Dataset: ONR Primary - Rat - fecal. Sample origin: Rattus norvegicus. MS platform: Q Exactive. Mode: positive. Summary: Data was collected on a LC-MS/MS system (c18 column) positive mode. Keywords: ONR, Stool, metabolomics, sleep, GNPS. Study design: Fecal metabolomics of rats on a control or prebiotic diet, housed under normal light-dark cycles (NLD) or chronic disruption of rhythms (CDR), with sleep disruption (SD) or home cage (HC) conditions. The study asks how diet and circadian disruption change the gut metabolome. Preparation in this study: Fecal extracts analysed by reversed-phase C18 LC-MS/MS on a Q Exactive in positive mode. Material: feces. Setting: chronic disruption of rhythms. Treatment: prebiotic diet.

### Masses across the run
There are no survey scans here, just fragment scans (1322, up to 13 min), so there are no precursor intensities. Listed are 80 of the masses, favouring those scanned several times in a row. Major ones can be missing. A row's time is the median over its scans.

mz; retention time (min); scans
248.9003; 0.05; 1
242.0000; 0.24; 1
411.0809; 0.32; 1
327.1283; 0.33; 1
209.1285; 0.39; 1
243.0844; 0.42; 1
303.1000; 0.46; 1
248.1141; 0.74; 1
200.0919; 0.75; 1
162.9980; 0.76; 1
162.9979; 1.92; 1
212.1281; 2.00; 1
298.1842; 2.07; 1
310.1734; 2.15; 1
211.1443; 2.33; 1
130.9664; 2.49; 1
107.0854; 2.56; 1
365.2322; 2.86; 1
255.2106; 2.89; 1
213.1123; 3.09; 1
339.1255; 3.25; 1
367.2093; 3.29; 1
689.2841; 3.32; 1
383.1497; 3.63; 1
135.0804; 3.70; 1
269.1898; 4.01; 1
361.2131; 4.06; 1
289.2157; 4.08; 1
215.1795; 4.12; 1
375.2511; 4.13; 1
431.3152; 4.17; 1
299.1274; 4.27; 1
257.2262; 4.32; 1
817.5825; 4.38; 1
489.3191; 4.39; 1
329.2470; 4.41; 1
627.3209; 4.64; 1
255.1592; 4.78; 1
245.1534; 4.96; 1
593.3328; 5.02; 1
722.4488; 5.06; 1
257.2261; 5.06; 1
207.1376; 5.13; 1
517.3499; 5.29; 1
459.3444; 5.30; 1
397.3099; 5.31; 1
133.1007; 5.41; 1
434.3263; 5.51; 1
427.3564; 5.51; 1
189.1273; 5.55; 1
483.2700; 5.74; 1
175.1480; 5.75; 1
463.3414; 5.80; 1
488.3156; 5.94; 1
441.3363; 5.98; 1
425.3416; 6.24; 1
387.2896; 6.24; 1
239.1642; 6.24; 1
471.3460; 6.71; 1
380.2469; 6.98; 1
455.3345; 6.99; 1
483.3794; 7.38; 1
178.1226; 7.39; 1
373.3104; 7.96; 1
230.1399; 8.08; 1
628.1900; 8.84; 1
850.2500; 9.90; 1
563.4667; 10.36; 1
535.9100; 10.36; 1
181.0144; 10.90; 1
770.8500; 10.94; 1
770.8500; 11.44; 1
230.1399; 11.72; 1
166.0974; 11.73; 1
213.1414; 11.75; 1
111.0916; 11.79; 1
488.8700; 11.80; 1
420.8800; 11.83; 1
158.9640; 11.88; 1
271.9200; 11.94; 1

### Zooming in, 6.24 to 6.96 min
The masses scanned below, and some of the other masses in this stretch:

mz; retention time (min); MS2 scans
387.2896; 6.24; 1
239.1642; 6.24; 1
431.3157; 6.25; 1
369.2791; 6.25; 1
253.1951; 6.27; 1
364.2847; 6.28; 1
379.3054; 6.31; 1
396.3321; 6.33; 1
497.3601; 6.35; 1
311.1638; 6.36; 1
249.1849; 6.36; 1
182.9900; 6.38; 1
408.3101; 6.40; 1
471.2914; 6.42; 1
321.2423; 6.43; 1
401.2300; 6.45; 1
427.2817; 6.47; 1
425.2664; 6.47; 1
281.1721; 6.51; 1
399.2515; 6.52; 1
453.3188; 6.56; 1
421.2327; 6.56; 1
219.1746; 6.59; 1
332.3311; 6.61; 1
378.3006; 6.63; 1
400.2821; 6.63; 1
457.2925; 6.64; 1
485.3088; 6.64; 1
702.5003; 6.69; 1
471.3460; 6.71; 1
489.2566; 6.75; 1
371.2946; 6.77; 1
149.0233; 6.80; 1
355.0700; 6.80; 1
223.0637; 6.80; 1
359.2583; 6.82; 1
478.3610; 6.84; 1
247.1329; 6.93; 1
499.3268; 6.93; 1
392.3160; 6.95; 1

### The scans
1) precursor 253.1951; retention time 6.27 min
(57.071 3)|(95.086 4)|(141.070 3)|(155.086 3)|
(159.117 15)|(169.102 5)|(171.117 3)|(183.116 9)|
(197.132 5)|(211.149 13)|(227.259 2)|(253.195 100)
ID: Composition C19H25+; not identified further. Possibly formed in the source. (p = 1.00).
Annotated peaks:
m/z 253.195 C19H25+ precursor
m/z 211.149 C16H19+ (C3H6 lost)
m/z 197.132 C15H17+ (C4H8 lost)
m/z 183.116 C14H15+ (C5H10 lost)
m/z 171.117 C13H15+ (C6H10 lost)
m/z 169.102 C13H13+ (C6H12 lost)
m/z 159.117 C12H15+ (C7H10 lost)
m/z 155.086 C12H11+ (C7H14 lost)
m/z 141.070 C11H9+
m/z 95.086 C7H11+
m/z 57.071 C4H9+

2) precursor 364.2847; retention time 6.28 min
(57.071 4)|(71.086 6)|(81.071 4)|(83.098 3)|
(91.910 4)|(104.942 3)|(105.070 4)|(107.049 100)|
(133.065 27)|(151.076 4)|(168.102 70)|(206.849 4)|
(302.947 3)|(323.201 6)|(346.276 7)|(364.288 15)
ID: C22H38NO3+; most likely C22H37NO3 as [M+H]+. No structure assigned. (p = 0.98).
Annotated peaks:
m/z 364.288 C22H38NO3+ precursor
m/z 346.276 C22H36NO2+ (H2O lost)
m/z 168.102 C9H14NO2+
m/z 151.076 C9H11O2+
m/z 133.065 C9H9O+
m/z 107.049 C7H7O+
m/z 105.070 C8H9+
m/z 71.086 C5H11+
m/z 57.071 C4H9+
Structure candidates for C22H37NO3 [M+H]+, most likely first:
CCCCCCCCCCCCC(=O)NC(CO)Cc1ccc(O)cc1 (in silico) (0.23)
other (0.77)

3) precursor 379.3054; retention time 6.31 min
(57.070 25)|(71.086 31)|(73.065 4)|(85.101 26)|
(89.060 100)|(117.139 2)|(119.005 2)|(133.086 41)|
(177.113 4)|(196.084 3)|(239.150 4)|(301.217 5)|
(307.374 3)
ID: Composition C20H43O6+; not identified further. (p = 1.00). Likely class: Organooxygen compounds.
Annotated peaks:
m/z 133.086 C6H13O3+
m/z 89.060 C4H9O2+
m/z 85.101 C6H13+
m/z 71.086 C5H11+
m/z 57.070 C4H9+

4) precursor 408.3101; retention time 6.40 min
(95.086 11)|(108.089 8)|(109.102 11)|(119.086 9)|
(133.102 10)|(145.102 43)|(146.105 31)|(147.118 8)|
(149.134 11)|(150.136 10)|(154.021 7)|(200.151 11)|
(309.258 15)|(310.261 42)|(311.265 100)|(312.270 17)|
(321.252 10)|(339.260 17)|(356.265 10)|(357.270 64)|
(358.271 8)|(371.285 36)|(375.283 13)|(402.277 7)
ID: Best ion formula, uncertain: C24H42NO4+. This ion alone may not settle the call. Much of the strong signal is not assigned to this ion.

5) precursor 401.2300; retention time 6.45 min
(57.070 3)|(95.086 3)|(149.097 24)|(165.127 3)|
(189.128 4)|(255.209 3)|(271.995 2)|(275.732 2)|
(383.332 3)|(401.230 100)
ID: Best ion formula, uncertain: C22H34NaO5+. A better scan would help confirm this. (p = 0.80).
Annotated peaks:
m/z 401.230 C22H34NaO5+ precursor
m/z 189.128 C13H17O+
m/z 165.127 C11H17O+
m/z 149.097 C10H13O+
m/z 95.086 C7H11+
m/z 57.070 C4H9+

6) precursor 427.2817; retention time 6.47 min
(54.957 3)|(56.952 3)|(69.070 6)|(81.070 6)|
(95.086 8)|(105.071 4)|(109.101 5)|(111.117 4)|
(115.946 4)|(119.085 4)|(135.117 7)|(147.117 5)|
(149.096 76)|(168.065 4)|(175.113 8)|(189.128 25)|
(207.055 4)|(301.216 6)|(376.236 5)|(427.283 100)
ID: [M+Na]+ of C25H40O4; probably methyl (3alpha)-3-hydroxy-12-oxocholan-24-oate, COC(=O)CCC(C)C1CCC2C3CCC4CC(O)CCC4(C)C3CC(=O)C12C or a near isomer. This ion alone may not settle the call. (p = 0.85).
Annotated peaks:
m/z 427.283 C25H40NaO4+ precursor
m/z 301.216 C20H29O2+
m/z 189.128 C13H17O+
m/z 175.113 C12H15O+
m/z 149.096 C10H13O+
m/z 147.117 C11H15+
m/z 135.117 C10H15+
m/z 119.085 C9H11+
m/z 111.117 C8H15+
m/z 109.101 C8H13+
m/z 105.071 C8H9+
m/z 95.086 C7H11+
m/z 81.070 C6H9+
m/z 69.070 C5H9+

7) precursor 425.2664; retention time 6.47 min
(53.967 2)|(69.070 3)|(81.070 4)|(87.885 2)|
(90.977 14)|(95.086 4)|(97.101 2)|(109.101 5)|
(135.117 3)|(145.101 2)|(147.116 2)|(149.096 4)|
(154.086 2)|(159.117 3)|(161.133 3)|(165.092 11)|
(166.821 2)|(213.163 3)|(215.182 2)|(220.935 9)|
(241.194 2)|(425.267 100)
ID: By mass alone: 165.092 C10H13O2+, 161.133 C12H17+, 159.117 C12H15+, 154.086 C8H12NO2+, 149.096 C10H13O+, 147.116 C11H15+, 145.101 C11H13+, 135.117 C10H15+, 109.101 C8H13+, 97.101 C7H13+, 95.086 C7H11+, 81.070 C6H9+, 69.070 C5H9+. No confident formula. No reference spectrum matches.

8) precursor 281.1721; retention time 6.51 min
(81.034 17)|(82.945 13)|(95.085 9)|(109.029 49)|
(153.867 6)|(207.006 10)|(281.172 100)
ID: By mass alone: 95.085 C7H11+, 81.034 C5H5O+. Tentative formulas, best first: C14H24F3O2+ 0.08. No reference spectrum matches.

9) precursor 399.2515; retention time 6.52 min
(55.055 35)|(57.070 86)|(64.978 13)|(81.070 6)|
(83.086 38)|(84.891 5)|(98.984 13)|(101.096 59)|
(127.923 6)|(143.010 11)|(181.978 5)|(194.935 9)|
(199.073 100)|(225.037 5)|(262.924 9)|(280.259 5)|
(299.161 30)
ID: Tri(butoxyethyl)phosphate, CCCCOCCOP(=O)(OCCOCCCC)OCCOCCCC; C18H39O7P, [M+H]+. No standard was run. (p = 0.95).
Annotated peaks:
m/z 299.161 C12H28O6P+ (piece *OP(=O)(OCCOCCCC)OCCOCCCC)
m/z 199.073 C6H16O5P+
m/z 143.010 C2H8O5P+
m/z 101.096 C6H13O+ (piece *CCOCCCC)
m/z 98.984 H4O4P+
m/z 83.086 C6H11+
m/z 81.070 C6H9+
m/z 57.070 C4H9+ (piece *CCCC)
m/z 55.055 C4H7+
Structure candidates for C18H39O7P [M+H]+, most likely first:
Tri(butoxyethyl)phosphate, CCCCOCCOP(=O)(OCCOCCCC)OCCOCCCC (0.95)
other (0.05)

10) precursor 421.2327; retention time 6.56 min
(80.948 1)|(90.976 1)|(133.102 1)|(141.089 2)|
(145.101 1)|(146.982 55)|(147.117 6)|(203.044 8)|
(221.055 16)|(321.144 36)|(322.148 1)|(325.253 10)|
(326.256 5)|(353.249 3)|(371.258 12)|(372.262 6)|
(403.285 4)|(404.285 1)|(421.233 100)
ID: Comes out with scan 9, and together they fit one molecule, C18H39O7P, as [M+H]+ there and [M+Na]+ here. [M+Na]+ of C18H39O7P; probably Tri(butoxyethyl)phosphate, CCCCOCCOP(=O)(OCCOCCCC)OCCOCCCC or a near isomer. (p = 0.71).
Annotated peaks:
m/z 421.233 C18H39NaO7P+ precursor
m/z 321.144 C12H27NaO6P+
m/z 221.055 C6H15NaO5P+
m/z 203.044 C6H13NaO4P+
m/z 147.117 C11H15+
m/z 146.982 C2H5NaO4P+
Structure candidates for C18H39O7P [M+Na]+, most likely first:
Tri(butoxyethyl)phosphate, CCCCOCCOP(=O)(OCCOCCCC)OCCOCCCC (0.47)
tris[2-(2-methylpropoxy)ethyl] phosphate, CC(C)COCCOP(=O)(OCCOCC(C)C)OCCOCC(C)C (0.21)
tris[2-[(2-methylpropan-2-yl)oxy]ethyl] phosphate, CC(C)(C)OCCOP(=O)(OCCOC(C)(C)C)OCCOC(C)(C)C (0.04)
other (0.28)

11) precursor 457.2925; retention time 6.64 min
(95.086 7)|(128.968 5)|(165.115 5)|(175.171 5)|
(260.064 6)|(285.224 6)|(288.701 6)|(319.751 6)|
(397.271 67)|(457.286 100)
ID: Mass differences fit C2H4O2 to 397.271. By mass alone: 95.086 C7H11+. No confident formula. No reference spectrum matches.

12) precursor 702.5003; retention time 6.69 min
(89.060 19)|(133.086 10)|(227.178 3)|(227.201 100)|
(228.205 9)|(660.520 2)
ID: [M+NH4]+ of C34H68O13; probably CCCCCCCCCCCC(=O)OCCOCCOCCOCCOCCOCCOCCOCCOCCOCCOCCO or a near isomer. (p = 0.74).
Annotated peaks:
m/z 227.201 C14H27O2+
m/z 133.086 C6H13O3+
m/z 89.060 C4H9O2+

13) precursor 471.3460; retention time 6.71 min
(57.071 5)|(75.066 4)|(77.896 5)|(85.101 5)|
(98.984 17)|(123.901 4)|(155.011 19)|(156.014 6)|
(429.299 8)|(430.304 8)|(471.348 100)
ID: Best ion formula, uncertain: C28H48NaO4+. A better scan would help confirm this. (p = 0.77).
Annotated peaks:
m/z 471.348 C28H48NaO4+ precursor
m/z 429.299 C25H42NaO4+ (C3H6 lost)
m/z 85.101 C6H13+
m/z 57.071 C4H9+

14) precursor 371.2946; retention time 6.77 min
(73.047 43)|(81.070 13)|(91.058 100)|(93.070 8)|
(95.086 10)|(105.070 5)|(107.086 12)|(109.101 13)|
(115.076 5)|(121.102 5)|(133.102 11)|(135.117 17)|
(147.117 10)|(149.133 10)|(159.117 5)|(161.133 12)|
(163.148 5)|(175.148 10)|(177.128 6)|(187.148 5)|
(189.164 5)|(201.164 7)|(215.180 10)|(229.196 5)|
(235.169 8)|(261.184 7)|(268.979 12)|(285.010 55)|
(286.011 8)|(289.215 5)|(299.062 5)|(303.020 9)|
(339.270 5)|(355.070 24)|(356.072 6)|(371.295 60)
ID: Composition C25H39O2+; not identified further. Much of the strong signal is not assigned to this ion.

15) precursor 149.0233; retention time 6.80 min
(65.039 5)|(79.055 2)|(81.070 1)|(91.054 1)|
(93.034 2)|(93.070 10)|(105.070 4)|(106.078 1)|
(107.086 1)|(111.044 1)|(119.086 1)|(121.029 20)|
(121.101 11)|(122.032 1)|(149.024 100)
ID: Composition C8H5O3+; not identified further.

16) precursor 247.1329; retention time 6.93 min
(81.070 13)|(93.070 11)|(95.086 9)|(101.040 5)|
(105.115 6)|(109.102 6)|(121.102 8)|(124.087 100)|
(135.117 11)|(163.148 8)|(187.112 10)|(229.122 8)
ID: Best ion formula, uncertain: C15H19O3+.

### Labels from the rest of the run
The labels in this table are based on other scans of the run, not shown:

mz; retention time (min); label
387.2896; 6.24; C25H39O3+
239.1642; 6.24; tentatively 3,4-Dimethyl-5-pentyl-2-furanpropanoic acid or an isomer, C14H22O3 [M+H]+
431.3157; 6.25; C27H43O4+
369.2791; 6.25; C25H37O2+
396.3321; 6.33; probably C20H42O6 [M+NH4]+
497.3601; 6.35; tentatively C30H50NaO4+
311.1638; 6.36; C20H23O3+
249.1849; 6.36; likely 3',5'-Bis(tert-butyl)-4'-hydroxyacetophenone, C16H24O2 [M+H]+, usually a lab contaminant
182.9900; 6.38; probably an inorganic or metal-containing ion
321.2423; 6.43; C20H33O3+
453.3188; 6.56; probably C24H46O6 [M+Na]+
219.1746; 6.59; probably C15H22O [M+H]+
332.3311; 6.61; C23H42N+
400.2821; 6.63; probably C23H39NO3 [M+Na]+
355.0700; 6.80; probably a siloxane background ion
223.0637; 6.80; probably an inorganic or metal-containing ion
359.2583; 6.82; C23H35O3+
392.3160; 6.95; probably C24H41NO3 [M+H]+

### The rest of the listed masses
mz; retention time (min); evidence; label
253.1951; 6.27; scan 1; C19H25+
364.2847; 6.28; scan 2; probably C22H37NO3 [M+H]+
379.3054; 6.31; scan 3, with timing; probably [M+H]+ of the molecule that gives 396.3321 (C20H42O6)
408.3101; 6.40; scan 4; tentatively C24H42NO4+ (the spectrum may be mixed)
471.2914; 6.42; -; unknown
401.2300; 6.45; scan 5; tentatively C22H34NaO5+
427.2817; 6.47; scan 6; likely methyl (3alpha)-3-hydroxy-12-oxocholan-24-oate or an isomer, C25H40O4 [M+Na]+
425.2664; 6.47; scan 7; unknown
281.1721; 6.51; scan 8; unknown
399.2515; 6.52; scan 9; Tri(butoxyethyl)phosphate, C18H39O7P [M+H]+, usually a lab contaminant
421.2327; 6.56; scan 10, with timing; probably [M+Na]+ of the molecule that gives 399.2515 (Tri(butoxyethyl)phosphate), usually a lab contaminant
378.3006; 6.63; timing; probably [M+H]+ of the molecule that gives 400.2821 (C23H39NO3)
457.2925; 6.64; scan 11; unknown
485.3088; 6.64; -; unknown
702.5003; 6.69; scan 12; likely CCCCCCCCCCCC(=O)OCCOCCOCCOCCOCCOCCOCCOCCOCCOCCOCCO or an isomer, C34H68O13 [M+NH4]+, usually a lab contaminant
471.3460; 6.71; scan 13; tentatively C28H48NaO4+
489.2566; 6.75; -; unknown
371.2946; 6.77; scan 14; probably C25H39O2+ (the spectrum may be mixed)
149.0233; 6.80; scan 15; probably C8H5O3+
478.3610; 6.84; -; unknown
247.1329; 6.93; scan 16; tentatively C15H19O3+
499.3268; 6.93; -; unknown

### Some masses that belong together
- At 6.33 min, 2 masses probably come from one molecule, C20H42O6: 396.3321 [M+NH4]+ and 379.3054 [M+H]+.
- At 6.52 min, 2 masses probably come from one molecule, Tri(butoxyethyl)phosphate (C18H39O7P), usually a lab contaminant: 399.2515 [M+H]+ and 421.2327 [M+Na]+.
- At 6.63 min, 2 masses probably come from one molecule, C23H39NO3: 400.2821 [M+Na]+ and 378.3006 [M+H]+.